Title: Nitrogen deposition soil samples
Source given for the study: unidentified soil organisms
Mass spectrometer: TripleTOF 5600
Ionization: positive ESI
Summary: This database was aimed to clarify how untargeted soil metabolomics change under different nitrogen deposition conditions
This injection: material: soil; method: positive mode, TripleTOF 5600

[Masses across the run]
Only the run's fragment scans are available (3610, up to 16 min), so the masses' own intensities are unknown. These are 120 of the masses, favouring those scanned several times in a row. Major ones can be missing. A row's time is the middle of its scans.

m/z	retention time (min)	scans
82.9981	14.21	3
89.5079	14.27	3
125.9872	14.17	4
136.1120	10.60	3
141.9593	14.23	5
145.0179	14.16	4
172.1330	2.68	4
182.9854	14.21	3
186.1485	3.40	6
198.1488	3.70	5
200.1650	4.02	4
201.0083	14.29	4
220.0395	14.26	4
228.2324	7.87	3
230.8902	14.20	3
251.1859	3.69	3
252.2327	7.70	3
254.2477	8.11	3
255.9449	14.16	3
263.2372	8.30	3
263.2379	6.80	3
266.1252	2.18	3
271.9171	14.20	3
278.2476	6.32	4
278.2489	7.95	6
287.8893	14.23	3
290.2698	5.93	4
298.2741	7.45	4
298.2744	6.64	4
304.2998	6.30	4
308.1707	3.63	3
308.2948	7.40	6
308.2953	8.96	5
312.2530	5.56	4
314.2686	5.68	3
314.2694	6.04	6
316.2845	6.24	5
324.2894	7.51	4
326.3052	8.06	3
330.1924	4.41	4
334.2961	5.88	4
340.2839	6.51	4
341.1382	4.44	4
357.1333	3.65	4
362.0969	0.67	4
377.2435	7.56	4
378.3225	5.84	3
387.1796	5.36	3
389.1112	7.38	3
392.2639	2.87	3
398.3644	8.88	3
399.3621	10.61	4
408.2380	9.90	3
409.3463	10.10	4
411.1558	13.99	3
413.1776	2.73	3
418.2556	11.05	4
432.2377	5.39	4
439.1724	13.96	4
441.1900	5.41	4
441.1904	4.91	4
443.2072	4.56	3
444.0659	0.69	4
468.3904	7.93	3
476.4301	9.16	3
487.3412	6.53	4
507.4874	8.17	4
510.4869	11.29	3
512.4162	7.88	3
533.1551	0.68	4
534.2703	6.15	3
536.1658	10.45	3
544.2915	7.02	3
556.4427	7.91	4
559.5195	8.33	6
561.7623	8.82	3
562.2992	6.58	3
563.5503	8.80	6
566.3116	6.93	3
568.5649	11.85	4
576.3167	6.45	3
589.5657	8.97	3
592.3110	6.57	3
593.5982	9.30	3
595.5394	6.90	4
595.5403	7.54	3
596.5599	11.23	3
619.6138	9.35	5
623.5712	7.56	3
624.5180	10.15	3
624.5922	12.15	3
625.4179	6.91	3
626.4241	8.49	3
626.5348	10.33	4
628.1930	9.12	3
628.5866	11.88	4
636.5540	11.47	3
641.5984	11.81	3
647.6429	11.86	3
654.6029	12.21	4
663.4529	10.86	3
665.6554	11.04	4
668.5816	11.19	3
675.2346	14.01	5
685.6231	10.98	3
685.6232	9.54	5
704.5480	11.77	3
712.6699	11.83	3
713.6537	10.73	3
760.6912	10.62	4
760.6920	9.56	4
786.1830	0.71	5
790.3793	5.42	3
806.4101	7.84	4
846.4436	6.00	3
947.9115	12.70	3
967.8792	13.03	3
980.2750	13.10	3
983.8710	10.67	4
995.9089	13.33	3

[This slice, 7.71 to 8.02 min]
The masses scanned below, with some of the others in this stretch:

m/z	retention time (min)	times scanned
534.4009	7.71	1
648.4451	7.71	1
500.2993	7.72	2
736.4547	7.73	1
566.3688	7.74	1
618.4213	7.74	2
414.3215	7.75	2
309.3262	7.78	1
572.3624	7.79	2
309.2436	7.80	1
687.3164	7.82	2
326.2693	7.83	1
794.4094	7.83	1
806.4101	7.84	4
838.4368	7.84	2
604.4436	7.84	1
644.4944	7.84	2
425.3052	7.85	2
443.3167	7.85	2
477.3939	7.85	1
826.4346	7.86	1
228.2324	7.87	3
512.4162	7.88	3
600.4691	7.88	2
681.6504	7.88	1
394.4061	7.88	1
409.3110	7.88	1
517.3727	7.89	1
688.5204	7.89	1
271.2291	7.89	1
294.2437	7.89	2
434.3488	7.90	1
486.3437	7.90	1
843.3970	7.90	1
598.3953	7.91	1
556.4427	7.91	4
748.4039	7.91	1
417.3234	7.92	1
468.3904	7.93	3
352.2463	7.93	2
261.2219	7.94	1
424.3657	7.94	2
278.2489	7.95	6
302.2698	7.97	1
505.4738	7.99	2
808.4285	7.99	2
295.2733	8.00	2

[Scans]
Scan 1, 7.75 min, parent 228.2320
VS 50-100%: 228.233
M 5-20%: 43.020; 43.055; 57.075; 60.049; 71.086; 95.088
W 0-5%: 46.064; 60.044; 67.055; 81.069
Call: Likely formula C14H29NO ([M+H]+, ion C14H30NO+).

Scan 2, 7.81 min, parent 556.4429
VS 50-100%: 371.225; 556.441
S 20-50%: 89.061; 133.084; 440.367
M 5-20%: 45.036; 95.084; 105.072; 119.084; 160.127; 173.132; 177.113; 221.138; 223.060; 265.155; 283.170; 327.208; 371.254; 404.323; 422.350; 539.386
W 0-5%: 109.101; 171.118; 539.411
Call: Ion formula C28H62NO9+; adduct and structure open. Class: Organooxygen compounds. This scan alone may not settle the call.
Peak assignments:
  556.441 C28H62NO9+ precursor
  539.411 C28H59O9+ (loss of NH3)
  422.350 C22H48NO6+
  371.225 C16H35O9+
  221.138 C10H21O5+
  177.113 C8H17O4+
  173.132 C13H17+
  171.118 C13H15+
  89.061 C4H9O2+

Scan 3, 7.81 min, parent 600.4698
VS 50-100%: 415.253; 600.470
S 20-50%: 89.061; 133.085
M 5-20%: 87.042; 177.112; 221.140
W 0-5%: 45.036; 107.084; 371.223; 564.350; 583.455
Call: [M+NH4]+ of C30H62O10; probably Polidocanol, CCCCCCCCCCCCOCCOCCOCCOCCOCCOCCOCCOCCOCCO or a near isomer. Class: Organooxygen compounds.
Peak assignments:
  600.470 C30H66NO10+ precursor
  415.253 C18H39O10+
  221.140 C10H21O5+
  177.112 C8H17O4+
  133.085 C6H13O3+
  89.061 C4H9O2+

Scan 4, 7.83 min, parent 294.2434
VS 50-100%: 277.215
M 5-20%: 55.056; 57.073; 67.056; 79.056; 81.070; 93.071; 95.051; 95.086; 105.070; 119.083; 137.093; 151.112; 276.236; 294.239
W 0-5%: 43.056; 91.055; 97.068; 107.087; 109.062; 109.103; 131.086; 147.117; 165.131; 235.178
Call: Ion formula C18H32NO2+; adduct and structure open. This scan alone may not settle the call.
Peak assignments:
  277.215 C18H29O2+ (loss of NH3)
  151.112 C10H15O+
  107.087 C8H11+
  105.070 C8H9+
  95.086 C7H11+
  93.071 C7H9+
  81.070 C6H9+

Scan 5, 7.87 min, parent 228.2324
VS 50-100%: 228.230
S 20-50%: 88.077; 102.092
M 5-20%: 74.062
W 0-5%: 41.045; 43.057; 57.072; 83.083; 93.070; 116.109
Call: [M+H]+ of C14H29NO; probably Tetradecanamide, CCCCCCCCCCCCCC(N)=O or a near isomer. Class: Fatty Acyls.
Peak assignments:
  228.230 C14H30NO+ precursor
  102.092 C5H12NO+
  93.070 C7H9+
  88.077 C4H10NO+

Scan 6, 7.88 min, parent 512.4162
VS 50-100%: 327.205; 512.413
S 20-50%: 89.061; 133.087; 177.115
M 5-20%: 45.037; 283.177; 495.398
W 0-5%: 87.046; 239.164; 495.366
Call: Ion formula C26H58NO8+; adduct and structure open. Class: Organooxygen compounds.
Peak assignments:
  512.413 C26H58NO8+ precursor
  283.177 C12H27O7+
  133.087 C6H13O3+
  89.061 C4H9O2+

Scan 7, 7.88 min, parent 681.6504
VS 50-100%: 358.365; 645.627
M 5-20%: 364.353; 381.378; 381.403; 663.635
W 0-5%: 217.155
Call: Ion formula probably C42H85N2O4+.
Candidates for C42H84N2O4 [M+H]+, with the chance of each:
  CCCCCCC(O)CCCCCCCCCCC(=O)NCCCCCCNC(=O)CCCCCCCCCCC(O)CCCCCC 0.43
  none of these 0.57
Peak assignments:
  663.635 C42H83N2O3+ (loss of H2O)
  645.627 C42H81N2O2+ (loss of 2 H2O)
  358.365 C22H48NO2+
  217.155 C10H21N2O3+

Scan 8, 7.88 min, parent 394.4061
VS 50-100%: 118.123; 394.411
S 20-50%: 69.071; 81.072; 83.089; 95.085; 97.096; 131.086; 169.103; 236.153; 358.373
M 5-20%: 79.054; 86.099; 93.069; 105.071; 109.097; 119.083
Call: Low-mass fragments fit 131.086 C10H11+, 118.123 C6H16NO+, 105.071 C8H9+, 95.085 C7H11+, 79.054 C6H7+, 69.071 C5H9+.

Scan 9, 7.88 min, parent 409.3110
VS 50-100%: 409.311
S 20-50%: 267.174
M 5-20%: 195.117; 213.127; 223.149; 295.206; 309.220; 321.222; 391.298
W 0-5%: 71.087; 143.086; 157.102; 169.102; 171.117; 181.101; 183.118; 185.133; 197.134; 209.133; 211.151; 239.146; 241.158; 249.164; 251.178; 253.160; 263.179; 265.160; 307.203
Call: Ion formula C28H41O2+; adduct and structure open.
Peak assignments:
  409.311 C28H41O2+ precursor
  391.298 C28H39O+ (loss of H2O)
  321.222 C23H29O+ (loss of C5H12O)
  309.220 C22H29O+
  307.203 C22H27O+
  295.206 C21H27O+
  267.174 C19H23O+
  265.160 C19H21O+
  263.179 C20H23+
  253.160 C18H21O+
  251.178 C19H23+
  249.164 C19H21+
  241.158 C17H21O+
  223.149 C17H19+
  213.127 C15H17O+
  209.133 C16H17+
  197.134 C15H17+
  195.117 C15H15+
  185.133 C14H17+
  183.118 C14H15+
  181.101 C14H13+
  171.117 C13H15+
  169.102 C13H13+
  157.102 C12H13+
  143.086 C11H11+
  71.087 C5H11+

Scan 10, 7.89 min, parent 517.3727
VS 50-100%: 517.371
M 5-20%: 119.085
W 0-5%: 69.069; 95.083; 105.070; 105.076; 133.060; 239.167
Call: Tentatively Dodecylheptaglycol, CCCCCCCCCCCCOCCOCCOCCOCCOCCOCCOCCO or a related isomer (C26H54O8, [M+Na]+). Class: Organooxygen compounds. This ion alone may not settle the call.
Peak assignments:
  517.371 C26H54NaO8+ precursor
  119.085 C9H11+
  105.070 C8H9+
  69.069 C5H9+

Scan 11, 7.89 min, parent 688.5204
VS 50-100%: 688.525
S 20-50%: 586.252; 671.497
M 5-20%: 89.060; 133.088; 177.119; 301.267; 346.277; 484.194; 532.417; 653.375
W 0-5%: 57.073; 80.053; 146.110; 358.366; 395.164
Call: Ion formula probably C34H74NO12+. This scan alone may not settle the call.

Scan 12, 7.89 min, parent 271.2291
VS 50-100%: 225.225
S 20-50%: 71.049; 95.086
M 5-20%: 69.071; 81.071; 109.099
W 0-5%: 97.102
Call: Ion formula probably C16H31O3+. This scan alone may not settle the call.

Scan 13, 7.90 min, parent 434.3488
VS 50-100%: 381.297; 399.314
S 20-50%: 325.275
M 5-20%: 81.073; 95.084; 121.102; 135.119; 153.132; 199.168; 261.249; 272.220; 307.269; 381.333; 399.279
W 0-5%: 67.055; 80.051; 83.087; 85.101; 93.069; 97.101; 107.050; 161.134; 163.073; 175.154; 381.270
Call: Ion formula C23H48NO6+; adduct and structure open. This scan alone may not settle the call.

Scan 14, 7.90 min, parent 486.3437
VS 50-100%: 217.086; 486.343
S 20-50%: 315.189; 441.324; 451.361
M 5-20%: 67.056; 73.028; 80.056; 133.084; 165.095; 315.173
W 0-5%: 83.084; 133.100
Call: Ion formula probably C26H48NO7+. This spectrum alone may not be enough to confirm it.

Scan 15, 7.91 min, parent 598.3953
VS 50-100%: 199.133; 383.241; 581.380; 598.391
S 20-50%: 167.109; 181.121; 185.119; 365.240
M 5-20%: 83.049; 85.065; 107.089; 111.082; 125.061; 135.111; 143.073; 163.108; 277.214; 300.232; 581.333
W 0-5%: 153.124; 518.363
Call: Ion formula C32H56NO9+; adduct and structure open. Class: Macrolides and analogues.
Peak assignments:
  598.391 C32H56NO9+ precursor
  383.241 C21H35O6+
  300.232 C20H30NO+
  277.214 C18H29O2+
  199.133 C11H19O3+
  185.119 C10H17O3+
  181.121 C11H17O2+
  125.061 C7H9O2+
  111.082 C7H11O+
  85.065 C5H9O+
  83.049 C5H7O+

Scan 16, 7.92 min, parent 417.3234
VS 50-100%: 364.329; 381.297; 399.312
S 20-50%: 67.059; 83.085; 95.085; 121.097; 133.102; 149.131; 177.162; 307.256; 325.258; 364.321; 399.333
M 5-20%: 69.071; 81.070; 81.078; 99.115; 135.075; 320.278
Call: Precursor loses H2O to 399.312. Low-mass fragments fit 133.102 C10H13+, 83.085 C6H11+, 81.070 C6H9+, 69.071 C5H9+.

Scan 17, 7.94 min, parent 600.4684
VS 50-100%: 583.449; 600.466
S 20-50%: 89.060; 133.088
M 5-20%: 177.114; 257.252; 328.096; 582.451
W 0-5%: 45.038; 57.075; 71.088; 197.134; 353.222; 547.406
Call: Ion formula C30H66NO10+; adduct and structure open. This scan alone may not settle the call.

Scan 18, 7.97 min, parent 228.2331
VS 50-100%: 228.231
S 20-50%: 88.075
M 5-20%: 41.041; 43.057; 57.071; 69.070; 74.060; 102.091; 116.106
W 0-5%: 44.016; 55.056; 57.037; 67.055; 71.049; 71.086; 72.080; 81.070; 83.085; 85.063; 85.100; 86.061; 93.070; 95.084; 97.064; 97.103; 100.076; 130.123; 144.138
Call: [M+H]+ of C14H29NO; probably Tetradecanamide, CCCCCCCCCCCCCC(N)=O or a near isomer. Class: Fatty Acyls.
Peak assignments:
  228.231 C14H30NO+ precursor
  144.138 C8H18NO+ (loss of C6H12)
  130.123 C7H16NO+ (loss of C7H14)
  116.106 C6H14NO+
  102.091 C5H12NO+
  100.076 C5H10NO+
  97.064 C6H9O+
  95.084 C7H11+
  93.070 C7H9+
  88.075 C4H10NO+
  86.061 C4H8NO+
  85.100 C6H13+
  85.063 C5H9O+
  83.085 C6H11+
  81.070 C6H9+
  74.060 C3H8NO+
  72.080 C4H10N+
  71.086 C5H11+
  71.049 C4H7O+
  69.070 C5H9+
  67.055 C5H7+
  57.071 C4H9+

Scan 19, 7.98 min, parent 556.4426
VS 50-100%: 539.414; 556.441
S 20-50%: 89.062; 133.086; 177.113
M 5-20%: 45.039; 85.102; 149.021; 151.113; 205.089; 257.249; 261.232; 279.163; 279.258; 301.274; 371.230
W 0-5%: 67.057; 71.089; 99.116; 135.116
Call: Tentatively Octaethylene glycol monododecyl ether, CCCCCCCCCCCCOCCOCCOCCOCCOCCOCCOCCOCCO or a related isomer (C28H58O9, [M+NH4]+). Class: Organooxygen compounds.
Peak assignments:
  556.441 C28H62NO9+ precursor
  539.414 C28H59O9+ (loss of NH3)
  371.230 C16H35O9+
  301.274 C18H37O3+
  257.249 C16H33O2+
  177.113 C8H17O4+
  151.113 C10H15O+
  135.116 C10H15+
  133.086 C6H13O3+
  85.102 C6H13+

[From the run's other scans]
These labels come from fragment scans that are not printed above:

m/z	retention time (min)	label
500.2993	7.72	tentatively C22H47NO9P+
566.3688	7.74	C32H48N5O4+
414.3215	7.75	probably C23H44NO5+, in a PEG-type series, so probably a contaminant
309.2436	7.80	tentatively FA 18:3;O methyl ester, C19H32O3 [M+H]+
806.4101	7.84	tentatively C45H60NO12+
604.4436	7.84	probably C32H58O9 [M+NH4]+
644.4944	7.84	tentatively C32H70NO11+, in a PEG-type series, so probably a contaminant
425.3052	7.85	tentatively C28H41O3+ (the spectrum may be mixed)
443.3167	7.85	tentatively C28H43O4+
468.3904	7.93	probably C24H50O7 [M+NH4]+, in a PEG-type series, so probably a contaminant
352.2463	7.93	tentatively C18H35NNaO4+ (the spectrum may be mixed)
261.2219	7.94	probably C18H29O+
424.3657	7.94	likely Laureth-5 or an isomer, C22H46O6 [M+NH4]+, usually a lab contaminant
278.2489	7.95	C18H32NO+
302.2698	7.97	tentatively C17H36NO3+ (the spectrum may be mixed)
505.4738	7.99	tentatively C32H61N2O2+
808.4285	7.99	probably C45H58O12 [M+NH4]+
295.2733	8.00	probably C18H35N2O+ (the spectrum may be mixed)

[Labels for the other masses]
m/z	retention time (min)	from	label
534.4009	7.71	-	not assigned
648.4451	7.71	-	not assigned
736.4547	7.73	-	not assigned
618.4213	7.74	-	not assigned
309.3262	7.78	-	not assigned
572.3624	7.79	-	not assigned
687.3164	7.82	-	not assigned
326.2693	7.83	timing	probably [M+NH4]+ of the molecule that gives 309.2436 (tentatively FA 18:3;O methyl ester)
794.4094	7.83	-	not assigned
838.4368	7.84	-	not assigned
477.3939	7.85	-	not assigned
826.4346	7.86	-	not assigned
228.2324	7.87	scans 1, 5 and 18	likely Tetradecanamide or an isomer, C14H29NO [M+H]+, usually a lab contaminant
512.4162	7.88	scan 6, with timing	probably [M+NH4]+ of the molecule that gives 517.3727 (tentatively Dodecylheptaglycol or an isomer), usually a lab contaminant
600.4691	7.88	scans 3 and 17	likely Polidocanol or an isomer, C30H62O10 [M+NH4]+, usually a lab contaminant
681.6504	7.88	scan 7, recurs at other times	tentatively C42H85N2O4+ (perhaps background, or a peak's tail)
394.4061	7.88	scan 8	not assigned
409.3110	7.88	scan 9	C28H41O2+
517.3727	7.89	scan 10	tentatively Dodecylheptaglycol or an isomer, C26H54O8 [M+Na]+, usually a lab contaminant
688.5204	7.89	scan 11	tentatively C34H74NO12+
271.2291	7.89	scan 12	tentatively C16H31O3+
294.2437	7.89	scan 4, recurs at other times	probably C18H32NO2+ (perhaps background, or a peak's tail)
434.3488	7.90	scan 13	probably C23H48NO6+
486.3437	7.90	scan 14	tentatively C26H48NO7+
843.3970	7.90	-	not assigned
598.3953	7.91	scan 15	C32H56NO9+
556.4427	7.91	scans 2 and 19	tentatively Octaethylene glycol monododecyl ether or an isomer, C28H58O9 [M+NH4]+, usually a lab contaminant
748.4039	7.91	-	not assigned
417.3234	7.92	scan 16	not assigned

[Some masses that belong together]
- At 7.80 min, 2 masses probably come from one molecule, tentatively FA 18:3;O methyl ester (C19H32O3): 309.2436 [M+H]+ and 326.2693 [M+NH4]+.
- At 7.89 min, 2 masses probably come from one molecule, tentatively Dodecylheptaglycol or an isomer (C26H54O8), usually a lab contaminant: 517.3727 [M+Na]+ and 512.4162 [M+NH4]+.